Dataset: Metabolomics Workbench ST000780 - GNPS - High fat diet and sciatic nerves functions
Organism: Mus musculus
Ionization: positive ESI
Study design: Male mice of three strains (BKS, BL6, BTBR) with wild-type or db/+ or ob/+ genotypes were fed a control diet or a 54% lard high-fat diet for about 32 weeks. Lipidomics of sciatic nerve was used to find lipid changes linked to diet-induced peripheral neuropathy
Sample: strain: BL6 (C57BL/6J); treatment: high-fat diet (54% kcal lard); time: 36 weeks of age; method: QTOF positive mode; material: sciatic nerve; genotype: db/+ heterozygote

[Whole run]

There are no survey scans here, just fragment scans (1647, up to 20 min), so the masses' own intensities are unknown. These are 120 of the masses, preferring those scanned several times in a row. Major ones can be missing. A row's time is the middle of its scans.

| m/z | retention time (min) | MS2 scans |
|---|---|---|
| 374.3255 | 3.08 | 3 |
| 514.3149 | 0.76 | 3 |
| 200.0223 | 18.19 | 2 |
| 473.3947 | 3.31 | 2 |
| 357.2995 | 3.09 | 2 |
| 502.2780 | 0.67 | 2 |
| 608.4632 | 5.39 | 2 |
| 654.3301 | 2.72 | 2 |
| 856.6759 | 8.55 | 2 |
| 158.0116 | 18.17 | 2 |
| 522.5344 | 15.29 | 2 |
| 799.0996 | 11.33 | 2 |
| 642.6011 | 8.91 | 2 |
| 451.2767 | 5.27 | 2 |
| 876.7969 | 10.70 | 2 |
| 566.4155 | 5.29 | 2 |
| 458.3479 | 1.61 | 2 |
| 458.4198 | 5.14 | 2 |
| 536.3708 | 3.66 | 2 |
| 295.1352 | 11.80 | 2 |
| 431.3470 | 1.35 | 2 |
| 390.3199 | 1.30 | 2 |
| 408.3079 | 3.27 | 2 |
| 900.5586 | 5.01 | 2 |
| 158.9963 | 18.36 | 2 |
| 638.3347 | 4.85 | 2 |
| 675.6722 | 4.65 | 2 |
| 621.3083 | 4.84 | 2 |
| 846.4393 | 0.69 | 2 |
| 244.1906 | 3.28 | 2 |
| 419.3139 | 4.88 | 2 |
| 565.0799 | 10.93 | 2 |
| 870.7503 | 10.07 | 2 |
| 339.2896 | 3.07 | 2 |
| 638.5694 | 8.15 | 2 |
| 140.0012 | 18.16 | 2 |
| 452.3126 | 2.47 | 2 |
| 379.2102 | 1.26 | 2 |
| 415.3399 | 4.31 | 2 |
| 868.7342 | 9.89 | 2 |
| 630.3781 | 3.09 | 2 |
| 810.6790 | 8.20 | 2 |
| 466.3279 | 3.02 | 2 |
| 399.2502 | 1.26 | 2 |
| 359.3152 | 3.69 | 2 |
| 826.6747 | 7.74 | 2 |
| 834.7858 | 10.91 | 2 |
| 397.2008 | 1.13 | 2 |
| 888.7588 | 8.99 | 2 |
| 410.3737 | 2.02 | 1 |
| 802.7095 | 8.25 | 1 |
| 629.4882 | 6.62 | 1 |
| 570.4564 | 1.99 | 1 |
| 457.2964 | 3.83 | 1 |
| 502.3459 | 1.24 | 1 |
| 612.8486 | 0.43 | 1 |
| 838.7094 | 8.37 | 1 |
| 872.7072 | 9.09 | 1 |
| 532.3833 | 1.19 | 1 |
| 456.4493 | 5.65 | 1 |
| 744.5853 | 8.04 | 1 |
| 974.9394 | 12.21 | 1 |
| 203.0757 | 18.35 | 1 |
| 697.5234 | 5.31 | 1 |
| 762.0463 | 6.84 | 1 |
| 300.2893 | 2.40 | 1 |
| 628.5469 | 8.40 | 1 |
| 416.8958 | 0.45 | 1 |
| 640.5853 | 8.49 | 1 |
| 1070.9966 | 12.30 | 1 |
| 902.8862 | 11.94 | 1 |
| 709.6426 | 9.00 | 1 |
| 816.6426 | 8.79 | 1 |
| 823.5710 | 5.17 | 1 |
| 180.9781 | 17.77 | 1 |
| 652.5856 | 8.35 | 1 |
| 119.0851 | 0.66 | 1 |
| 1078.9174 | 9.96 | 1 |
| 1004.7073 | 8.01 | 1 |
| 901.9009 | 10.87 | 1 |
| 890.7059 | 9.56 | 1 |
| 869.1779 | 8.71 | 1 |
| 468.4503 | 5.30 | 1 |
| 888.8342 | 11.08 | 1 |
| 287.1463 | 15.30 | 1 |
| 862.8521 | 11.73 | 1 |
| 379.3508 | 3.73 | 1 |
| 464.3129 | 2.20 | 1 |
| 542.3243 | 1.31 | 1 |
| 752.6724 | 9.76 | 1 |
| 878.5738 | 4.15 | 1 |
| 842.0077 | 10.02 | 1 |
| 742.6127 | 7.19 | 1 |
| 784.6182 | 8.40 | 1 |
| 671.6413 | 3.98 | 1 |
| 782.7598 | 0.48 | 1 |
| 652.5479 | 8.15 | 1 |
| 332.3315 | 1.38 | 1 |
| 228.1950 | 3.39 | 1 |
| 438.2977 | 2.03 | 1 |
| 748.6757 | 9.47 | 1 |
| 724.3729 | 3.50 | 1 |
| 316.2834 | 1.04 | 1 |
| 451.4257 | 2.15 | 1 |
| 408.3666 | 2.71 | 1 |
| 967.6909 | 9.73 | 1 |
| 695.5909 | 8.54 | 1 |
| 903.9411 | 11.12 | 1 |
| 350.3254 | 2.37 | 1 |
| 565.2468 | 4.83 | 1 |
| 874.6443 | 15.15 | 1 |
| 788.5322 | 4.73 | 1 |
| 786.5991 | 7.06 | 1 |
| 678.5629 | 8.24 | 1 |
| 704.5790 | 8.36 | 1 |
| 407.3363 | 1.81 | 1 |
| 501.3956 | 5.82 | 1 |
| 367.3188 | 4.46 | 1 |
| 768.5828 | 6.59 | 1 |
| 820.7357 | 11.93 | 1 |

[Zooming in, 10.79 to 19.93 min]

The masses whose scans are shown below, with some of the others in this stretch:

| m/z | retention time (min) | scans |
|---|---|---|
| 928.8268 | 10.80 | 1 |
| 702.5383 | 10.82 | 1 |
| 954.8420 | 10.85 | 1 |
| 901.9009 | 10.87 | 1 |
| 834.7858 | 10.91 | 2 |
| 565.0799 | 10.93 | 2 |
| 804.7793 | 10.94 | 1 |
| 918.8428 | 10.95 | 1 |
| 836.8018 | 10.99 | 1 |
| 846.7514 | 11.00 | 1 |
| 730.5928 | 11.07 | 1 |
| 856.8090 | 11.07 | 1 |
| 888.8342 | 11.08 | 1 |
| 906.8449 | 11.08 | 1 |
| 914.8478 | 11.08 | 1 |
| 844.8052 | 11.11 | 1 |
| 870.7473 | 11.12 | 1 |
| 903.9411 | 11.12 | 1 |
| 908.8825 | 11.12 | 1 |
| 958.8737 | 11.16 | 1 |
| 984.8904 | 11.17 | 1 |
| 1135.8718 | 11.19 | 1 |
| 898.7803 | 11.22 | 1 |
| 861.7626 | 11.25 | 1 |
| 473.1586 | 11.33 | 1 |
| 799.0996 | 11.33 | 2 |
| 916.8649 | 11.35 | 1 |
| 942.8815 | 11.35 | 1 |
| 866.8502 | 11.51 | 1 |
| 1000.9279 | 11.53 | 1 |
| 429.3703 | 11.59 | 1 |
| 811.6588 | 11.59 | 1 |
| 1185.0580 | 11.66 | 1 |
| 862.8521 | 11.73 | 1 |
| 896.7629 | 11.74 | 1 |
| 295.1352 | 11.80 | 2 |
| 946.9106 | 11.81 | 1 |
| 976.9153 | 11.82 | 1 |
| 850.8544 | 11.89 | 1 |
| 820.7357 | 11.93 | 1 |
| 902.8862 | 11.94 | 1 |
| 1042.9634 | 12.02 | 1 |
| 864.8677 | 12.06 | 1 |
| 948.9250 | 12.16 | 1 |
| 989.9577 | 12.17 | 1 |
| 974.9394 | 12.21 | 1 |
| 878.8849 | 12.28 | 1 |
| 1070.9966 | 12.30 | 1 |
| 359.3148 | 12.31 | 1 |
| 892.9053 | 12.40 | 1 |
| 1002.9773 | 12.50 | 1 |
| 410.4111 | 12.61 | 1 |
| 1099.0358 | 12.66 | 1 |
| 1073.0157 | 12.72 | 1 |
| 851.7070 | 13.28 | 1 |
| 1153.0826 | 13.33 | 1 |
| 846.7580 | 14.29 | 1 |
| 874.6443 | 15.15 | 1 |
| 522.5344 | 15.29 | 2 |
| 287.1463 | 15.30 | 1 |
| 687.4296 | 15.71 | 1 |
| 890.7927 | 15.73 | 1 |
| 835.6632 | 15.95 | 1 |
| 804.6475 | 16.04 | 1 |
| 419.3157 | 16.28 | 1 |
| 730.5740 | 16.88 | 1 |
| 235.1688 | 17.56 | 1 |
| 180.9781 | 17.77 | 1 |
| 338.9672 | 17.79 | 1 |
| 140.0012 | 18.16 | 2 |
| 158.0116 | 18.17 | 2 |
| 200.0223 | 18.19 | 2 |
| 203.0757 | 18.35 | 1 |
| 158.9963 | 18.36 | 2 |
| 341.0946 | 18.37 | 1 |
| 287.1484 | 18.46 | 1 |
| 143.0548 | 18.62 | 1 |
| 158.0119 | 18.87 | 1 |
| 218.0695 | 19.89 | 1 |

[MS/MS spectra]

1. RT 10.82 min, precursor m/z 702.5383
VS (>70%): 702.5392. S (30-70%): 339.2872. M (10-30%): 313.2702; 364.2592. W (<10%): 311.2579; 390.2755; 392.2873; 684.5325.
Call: Composition C39H77NO7P+; not identified further.

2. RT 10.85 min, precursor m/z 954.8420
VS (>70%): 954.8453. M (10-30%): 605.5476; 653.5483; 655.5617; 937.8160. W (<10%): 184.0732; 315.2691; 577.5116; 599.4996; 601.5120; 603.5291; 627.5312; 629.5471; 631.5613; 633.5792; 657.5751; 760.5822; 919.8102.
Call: Composition C61H112NO6+; not identified further.

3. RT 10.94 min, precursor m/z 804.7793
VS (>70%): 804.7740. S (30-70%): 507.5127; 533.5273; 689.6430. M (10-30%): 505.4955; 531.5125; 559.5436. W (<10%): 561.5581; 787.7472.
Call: Formula: undetermined. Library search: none. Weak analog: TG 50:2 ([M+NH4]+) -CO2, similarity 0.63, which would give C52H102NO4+.

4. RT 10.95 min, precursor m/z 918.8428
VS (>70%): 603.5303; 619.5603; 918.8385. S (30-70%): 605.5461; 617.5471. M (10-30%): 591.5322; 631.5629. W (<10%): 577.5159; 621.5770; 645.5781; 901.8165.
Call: Ion formula probably C58H110NO6+. The selected precursor is its M+2 isotope peak.

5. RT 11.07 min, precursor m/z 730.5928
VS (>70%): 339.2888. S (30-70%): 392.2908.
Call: Tentative formulas, best first: C45H80NO6+, score 0.31. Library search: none.

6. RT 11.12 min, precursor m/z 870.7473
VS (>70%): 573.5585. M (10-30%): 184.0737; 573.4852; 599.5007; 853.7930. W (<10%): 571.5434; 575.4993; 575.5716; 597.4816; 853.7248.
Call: Ion formula probably C55H100NO6+. (p = 0.69).
Annotated peaks:
- 853.7248 = C55H97O6+ (NH3 lost)
- 599.5007 = C39H67O4+
- 573.5585 = C39H73O2+
- 573.4852 = C37H65O4+
- 571.5434 = C39H71O2+

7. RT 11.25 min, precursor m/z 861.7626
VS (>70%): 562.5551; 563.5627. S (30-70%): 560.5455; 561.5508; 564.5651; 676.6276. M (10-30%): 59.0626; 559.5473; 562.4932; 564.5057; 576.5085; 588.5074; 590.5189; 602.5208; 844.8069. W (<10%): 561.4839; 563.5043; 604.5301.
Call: Ion formula probably C53H101N2O6+. This ion alone may not settle the call. (p = 0.53).
Annotated peaks:
- 676.6276 = C43H82NO4+
- 604.5301 = C38H70NO4+
- 590.5189 = C37H68NO4+
- 564.5651 = C41H72+•
- 562.5551 = C37H72NO2+
- 561.4839 = C31H65N2O6+
- 559.5473 = C38H71O2+

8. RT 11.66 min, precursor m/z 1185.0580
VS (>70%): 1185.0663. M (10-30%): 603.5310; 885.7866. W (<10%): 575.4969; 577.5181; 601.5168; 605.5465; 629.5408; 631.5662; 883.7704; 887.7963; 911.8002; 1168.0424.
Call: Ion formula probably C75H140NO8+. The selected precursor is its M+2 isotope peak.

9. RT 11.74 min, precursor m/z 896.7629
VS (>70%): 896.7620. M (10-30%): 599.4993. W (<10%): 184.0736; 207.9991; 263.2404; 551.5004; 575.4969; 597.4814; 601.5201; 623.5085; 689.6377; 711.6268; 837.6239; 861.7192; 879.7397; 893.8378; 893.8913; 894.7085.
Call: Level 3: TG 54:6 | C57H98O6 | [M+NH4]+. Only the total of carbons and double bonds is known.
Annotated peaks:
- 896.7620 = C57H102NO6+ precursor
- 879.7397 = C57H99O6+ (NH3 lost)
- 711.6268 = C47H83O4+
- 623.5085 = C41H67O4+
- 601.5201 = C39H69O4+

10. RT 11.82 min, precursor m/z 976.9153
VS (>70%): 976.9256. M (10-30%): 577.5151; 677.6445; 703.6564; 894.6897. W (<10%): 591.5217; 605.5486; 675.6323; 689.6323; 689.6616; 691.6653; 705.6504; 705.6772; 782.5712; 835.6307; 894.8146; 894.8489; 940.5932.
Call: Ion formula probably C62H122NO6+.
Annotated peaks:
- 976.9256 = C62H122NO6+ precursor
- 894.8489 = C56H112NO6+ (C6H10 lost)
- 705.6772 = C46H89O4+
- 703.6564 = C46H87O4+
- 691.6653 = C45H87O4+
- 677.6445 = C44H85O4+
- 675.6323 = C44H83O4+
- 605.5486 = C39H73O4+
- 591.5217 = C37H69NO4+•

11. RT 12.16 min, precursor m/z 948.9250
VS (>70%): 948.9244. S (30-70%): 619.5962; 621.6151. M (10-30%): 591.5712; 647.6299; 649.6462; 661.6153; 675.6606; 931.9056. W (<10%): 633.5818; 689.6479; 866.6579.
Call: [M+NH4]+ of C61H118O5. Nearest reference: TG O-58:1; the fit is partial.
Annotated peaks:
- 948.9244 = C61H122NO5+ precursor
- 649.6462 = C43H85O3+
- 621.6151 = C41H81O3+
- 591.5712 = C39H75O3+

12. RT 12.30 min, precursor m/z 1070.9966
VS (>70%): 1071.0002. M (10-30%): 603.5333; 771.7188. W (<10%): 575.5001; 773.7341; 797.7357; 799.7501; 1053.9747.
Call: Ion formula probably C69H132NO6+.
Annotated peaks:
- 1071.0002 = C69H132NO6+ precursor
- 1053.9747 = C69H129O6+ (NH3 lost)
- 799.7501 = C53H99O4+
- 797.7357 = C53H97O4+
- 773.7341 = C51H97O4+
- 771.7188 = C51H95O4+
- 603.5333 = C39H71O4+

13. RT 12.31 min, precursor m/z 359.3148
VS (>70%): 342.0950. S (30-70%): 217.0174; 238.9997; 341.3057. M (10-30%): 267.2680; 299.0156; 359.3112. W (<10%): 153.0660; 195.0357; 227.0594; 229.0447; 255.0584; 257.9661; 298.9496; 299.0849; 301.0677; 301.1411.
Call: Composition C21H43O4+; not identified further.

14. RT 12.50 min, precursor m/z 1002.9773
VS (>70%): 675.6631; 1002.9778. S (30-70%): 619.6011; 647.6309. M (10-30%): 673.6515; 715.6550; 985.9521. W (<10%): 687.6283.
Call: Likely formula C65H124O5 ([M+NH4]+, ion C65H128NO5+). (p = 0.93).
Annotated peaks:
- 1002.9778 = C65H128NO5+ precursor
- 985.9521 = C65H125O5+ (NH3 lost)
- 675.6631 = C45H87O3+
- 673.6515 = C45H85O3+
- 647.6309 = C43H83O3+
- 619.6011 = C41H79O3+

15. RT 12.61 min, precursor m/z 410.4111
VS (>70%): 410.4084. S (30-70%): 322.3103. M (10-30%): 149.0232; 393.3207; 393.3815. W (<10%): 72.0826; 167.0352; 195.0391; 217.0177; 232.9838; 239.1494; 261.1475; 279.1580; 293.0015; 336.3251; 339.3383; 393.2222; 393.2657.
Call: Likely formula C25H51N3O ([M+H]+, ion C25H52N3O+).

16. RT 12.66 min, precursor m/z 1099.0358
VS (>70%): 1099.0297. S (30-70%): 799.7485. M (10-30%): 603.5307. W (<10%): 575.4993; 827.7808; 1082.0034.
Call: Ion formula probably C71H136NO6+. This scan alone may not settle the call.

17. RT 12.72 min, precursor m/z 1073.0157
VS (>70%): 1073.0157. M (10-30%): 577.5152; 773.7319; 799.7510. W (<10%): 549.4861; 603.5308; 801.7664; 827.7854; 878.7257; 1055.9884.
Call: Composition C69H134NO6+; not identified further. (p = 0.94). Likely class: Glycerolipids.
Annotated peaks:
- 1073.0157 = C69H134NO6+ precursor
- 1055.9884 = C69H131O6+ (NH3 lost)
- 827.7854 = C55H103O4+
- 801.7664 = C53H101O4+
- 799.7510 = C53H99O4+
- 773.7319 = C50H95NO4+•

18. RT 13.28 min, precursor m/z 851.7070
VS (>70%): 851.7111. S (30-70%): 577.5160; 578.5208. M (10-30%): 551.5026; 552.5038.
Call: Ion formula probably C53H96NaO6+. This ion alone may not settle the call.

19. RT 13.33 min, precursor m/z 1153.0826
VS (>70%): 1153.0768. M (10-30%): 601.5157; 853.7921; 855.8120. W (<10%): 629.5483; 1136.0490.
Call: Composition C75H142NO6+; not identified further. (p = 0.98).
Annotated peaks:
- 1153.0768 = C75H142NO6+ precursor
- 855.8120 = C57H107O4+
- 853.7921 = C56H103NO4+•

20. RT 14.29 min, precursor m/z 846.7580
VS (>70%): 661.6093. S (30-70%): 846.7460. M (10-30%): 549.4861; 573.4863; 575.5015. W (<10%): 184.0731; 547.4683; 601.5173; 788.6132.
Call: Composition C53H100NO6+; not identified further.

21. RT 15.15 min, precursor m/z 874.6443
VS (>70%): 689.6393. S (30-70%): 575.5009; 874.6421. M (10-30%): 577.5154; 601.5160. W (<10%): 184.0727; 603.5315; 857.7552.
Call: Composition C48H93NO10P+; not identified further. (p = 0.98).
Annotated peaks:
- 601.5160 = C39H69O4+
- 575.5009 = C37H67O4+
- 184.0727 = C5H15NO4P+

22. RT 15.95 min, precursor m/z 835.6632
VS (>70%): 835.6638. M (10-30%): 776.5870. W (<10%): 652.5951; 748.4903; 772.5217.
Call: Composition C47H93N2NaO6P+; not identified further.

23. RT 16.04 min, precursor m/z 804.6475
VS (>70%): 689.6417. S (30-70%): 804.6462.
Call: Composition C45H91NO8P+; not identified further. (p = 1.00)

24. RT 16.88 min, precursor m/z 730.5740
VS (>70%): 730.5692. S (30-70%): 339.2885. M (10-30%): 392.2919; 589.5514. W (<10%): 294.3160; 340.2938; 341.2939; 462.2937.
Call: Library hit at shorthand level: PE O-36:2 | C41H80NO7P | [M+H]+. Sum composition; the individual chains are not resolved.
Annotated peaks:
- 730.5692 = C41H81NO7P+ precursor
- 392.2919 = C20H43NO4P+
- 339.2885 = C21H39O3+
- 294.3160 = C20H40N+

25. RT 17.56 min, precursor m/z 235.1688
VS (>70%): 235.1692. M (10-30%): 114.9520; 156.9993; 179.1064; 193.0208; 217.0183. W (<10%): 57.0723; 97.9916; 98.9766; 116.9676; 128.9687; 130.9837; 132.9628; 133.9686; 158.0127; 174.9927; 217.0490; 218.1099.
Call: Likely formula C15H22O2 ([M+H]+, ion C15H23O2+).

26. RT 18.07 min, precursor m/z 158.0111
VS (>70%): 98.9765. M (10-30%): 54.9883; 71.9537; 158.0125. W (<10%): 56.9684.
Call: Reads as inorganic or metal-containing ion. (p = 0.80)

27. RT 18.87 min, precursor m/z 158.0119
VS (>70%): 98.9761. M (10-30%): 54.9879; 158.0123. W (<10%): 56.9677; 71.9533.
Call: Reads as inorganic or metal-containing ion. (p = 0.80)

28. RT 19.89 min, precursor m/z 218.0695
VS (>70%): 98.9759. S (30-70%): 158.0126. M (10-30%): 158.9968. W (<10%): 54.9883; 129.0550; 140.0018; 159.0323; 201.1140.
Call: Probably not a sample metabolite as such: calcium adduct ion, CaC7H16NO4+. (p = 0.62)

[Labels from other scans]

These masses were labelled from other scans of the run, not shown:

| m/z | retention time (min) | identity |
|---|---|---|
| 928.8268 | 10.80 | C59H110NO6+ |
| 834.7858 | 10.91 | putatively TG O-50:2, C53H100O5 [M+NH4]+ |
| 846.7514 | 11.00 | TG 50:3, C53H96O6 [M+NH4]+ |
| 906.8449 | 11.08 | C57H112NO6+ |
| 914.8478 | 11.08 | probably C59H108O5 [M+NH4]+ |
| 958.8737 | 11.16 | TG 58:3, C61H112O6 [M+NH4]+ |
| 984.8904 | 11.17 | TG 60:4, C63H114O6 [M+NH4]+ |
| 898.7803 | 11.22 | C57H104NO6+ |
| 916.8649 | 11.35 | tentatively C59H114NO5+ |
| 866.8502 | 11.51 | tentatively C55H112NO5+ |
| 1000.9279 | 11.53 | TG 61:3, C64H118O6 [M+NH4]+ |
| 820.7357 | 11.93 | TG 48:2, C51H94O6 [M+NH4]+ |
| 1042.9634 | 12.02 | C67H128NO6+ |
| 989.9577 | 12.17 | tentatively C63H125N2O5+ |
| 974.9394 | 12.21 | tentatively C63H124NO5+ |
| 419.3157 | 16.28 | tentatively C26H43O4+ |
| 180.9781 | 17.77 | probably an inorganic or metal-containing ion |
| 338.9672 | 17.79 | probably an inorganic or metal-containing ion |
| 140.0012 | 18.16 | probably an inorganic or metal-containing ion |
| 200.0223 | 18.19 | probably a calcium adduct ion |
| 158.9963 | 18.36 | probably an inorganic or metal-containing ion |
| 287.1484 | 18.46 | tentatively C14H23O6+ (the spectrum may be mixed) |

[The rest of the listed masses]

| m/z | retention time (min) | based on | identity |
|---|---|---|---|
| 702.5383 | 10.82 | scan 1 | probably C39H77NO7P+ |
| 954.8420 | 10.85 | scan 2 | probably C61H112NO6+ |
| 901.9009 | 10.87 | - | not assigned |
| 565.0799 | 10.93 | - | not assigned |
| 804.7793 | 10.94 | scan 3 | not assigned |
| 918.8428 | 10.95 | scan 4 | perhaps an isotope peak of C58H110NO6+ |
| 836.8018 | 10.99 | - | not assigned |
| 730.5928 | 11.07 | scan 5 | not assigned |
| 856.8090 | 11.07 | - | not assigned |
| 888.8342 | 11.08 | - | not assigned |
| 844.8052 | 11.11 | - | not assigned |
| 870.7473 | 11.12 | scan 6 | tentatively C55H100NO6+ |
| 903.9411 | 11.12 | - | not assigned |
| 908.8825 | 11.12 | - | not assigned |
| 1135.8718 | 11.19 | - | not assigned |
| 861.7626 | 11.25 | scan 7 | tentatively C53H101N2O6+ |
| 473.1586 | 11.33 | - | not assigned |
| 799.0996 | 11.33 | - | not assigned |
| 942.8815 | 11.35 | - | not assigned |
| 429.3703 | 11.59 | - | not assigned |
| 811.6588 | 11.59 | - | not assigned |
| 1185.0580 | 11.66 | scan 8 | perhaps an isotope peak of C75H140NO8+ |
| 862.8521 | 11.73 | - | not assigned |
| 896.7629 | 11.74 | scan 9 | TG 54:6, C57H98O6 [M+NH4]+ |
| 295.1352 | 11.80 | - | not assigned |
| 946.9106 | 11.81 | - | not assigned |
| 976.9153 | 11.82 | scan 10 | tentatively C62H122NO6+ |
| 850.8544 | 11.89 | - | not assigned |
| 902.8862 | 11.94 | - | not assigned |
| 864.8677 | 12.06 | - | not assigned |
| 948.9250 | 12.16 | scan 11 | tentatively TG O-58:1 or an isomer, C61H118O5 [M+NH4]+ |
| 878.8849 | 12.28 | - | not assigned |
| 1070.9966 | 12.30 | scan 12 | tentatively C69H132NO6+ |
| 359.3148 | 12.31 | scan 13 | probably C21H43O4+ |
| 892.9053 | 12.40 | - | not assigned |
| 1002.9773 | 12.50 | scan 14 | probably C65H124O5 [M+NH4]+ |
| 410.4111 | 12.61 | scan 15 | probably C25H51N3O [M+H]+ |
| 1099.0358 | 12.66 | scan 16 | tentatively C71H136NO6+ |
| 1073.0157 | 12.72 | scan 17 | C69H134NO6+ |
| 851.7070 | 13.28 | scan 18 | tentatively C53H96NaO6+ |
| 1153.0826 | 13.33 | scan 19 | C75H142NO6+ |
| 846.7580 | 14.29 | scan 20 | probably C53H100NO6+ |
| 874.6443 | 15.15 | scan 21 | C48H93NO10P+ |
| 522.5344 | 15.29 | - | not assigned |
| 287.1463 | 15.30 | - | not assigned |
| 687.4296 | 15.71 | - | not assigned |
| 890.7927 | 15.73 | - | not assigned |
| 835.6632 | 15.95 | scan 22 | probably C47H93N2NaO6P+ |
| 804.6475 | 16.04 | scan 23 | C45H91NO8P+ |
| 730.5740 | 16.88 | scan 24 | putatively PE O-36:2, C41H80NO7P [M+H]+ |
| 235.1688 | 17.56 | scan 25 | probably C15H22O2 [M+H]+ |
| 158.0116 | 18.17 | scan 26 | probably an inorganic or metal-containing ion |
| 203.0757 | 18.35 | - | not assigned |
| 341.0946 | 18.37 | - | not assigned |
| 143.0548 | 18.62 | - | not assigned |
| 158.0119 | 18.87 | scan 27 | probably an inorganic or metal-containing ion |
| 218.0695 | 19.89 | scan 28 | probably a calcium adduct ion |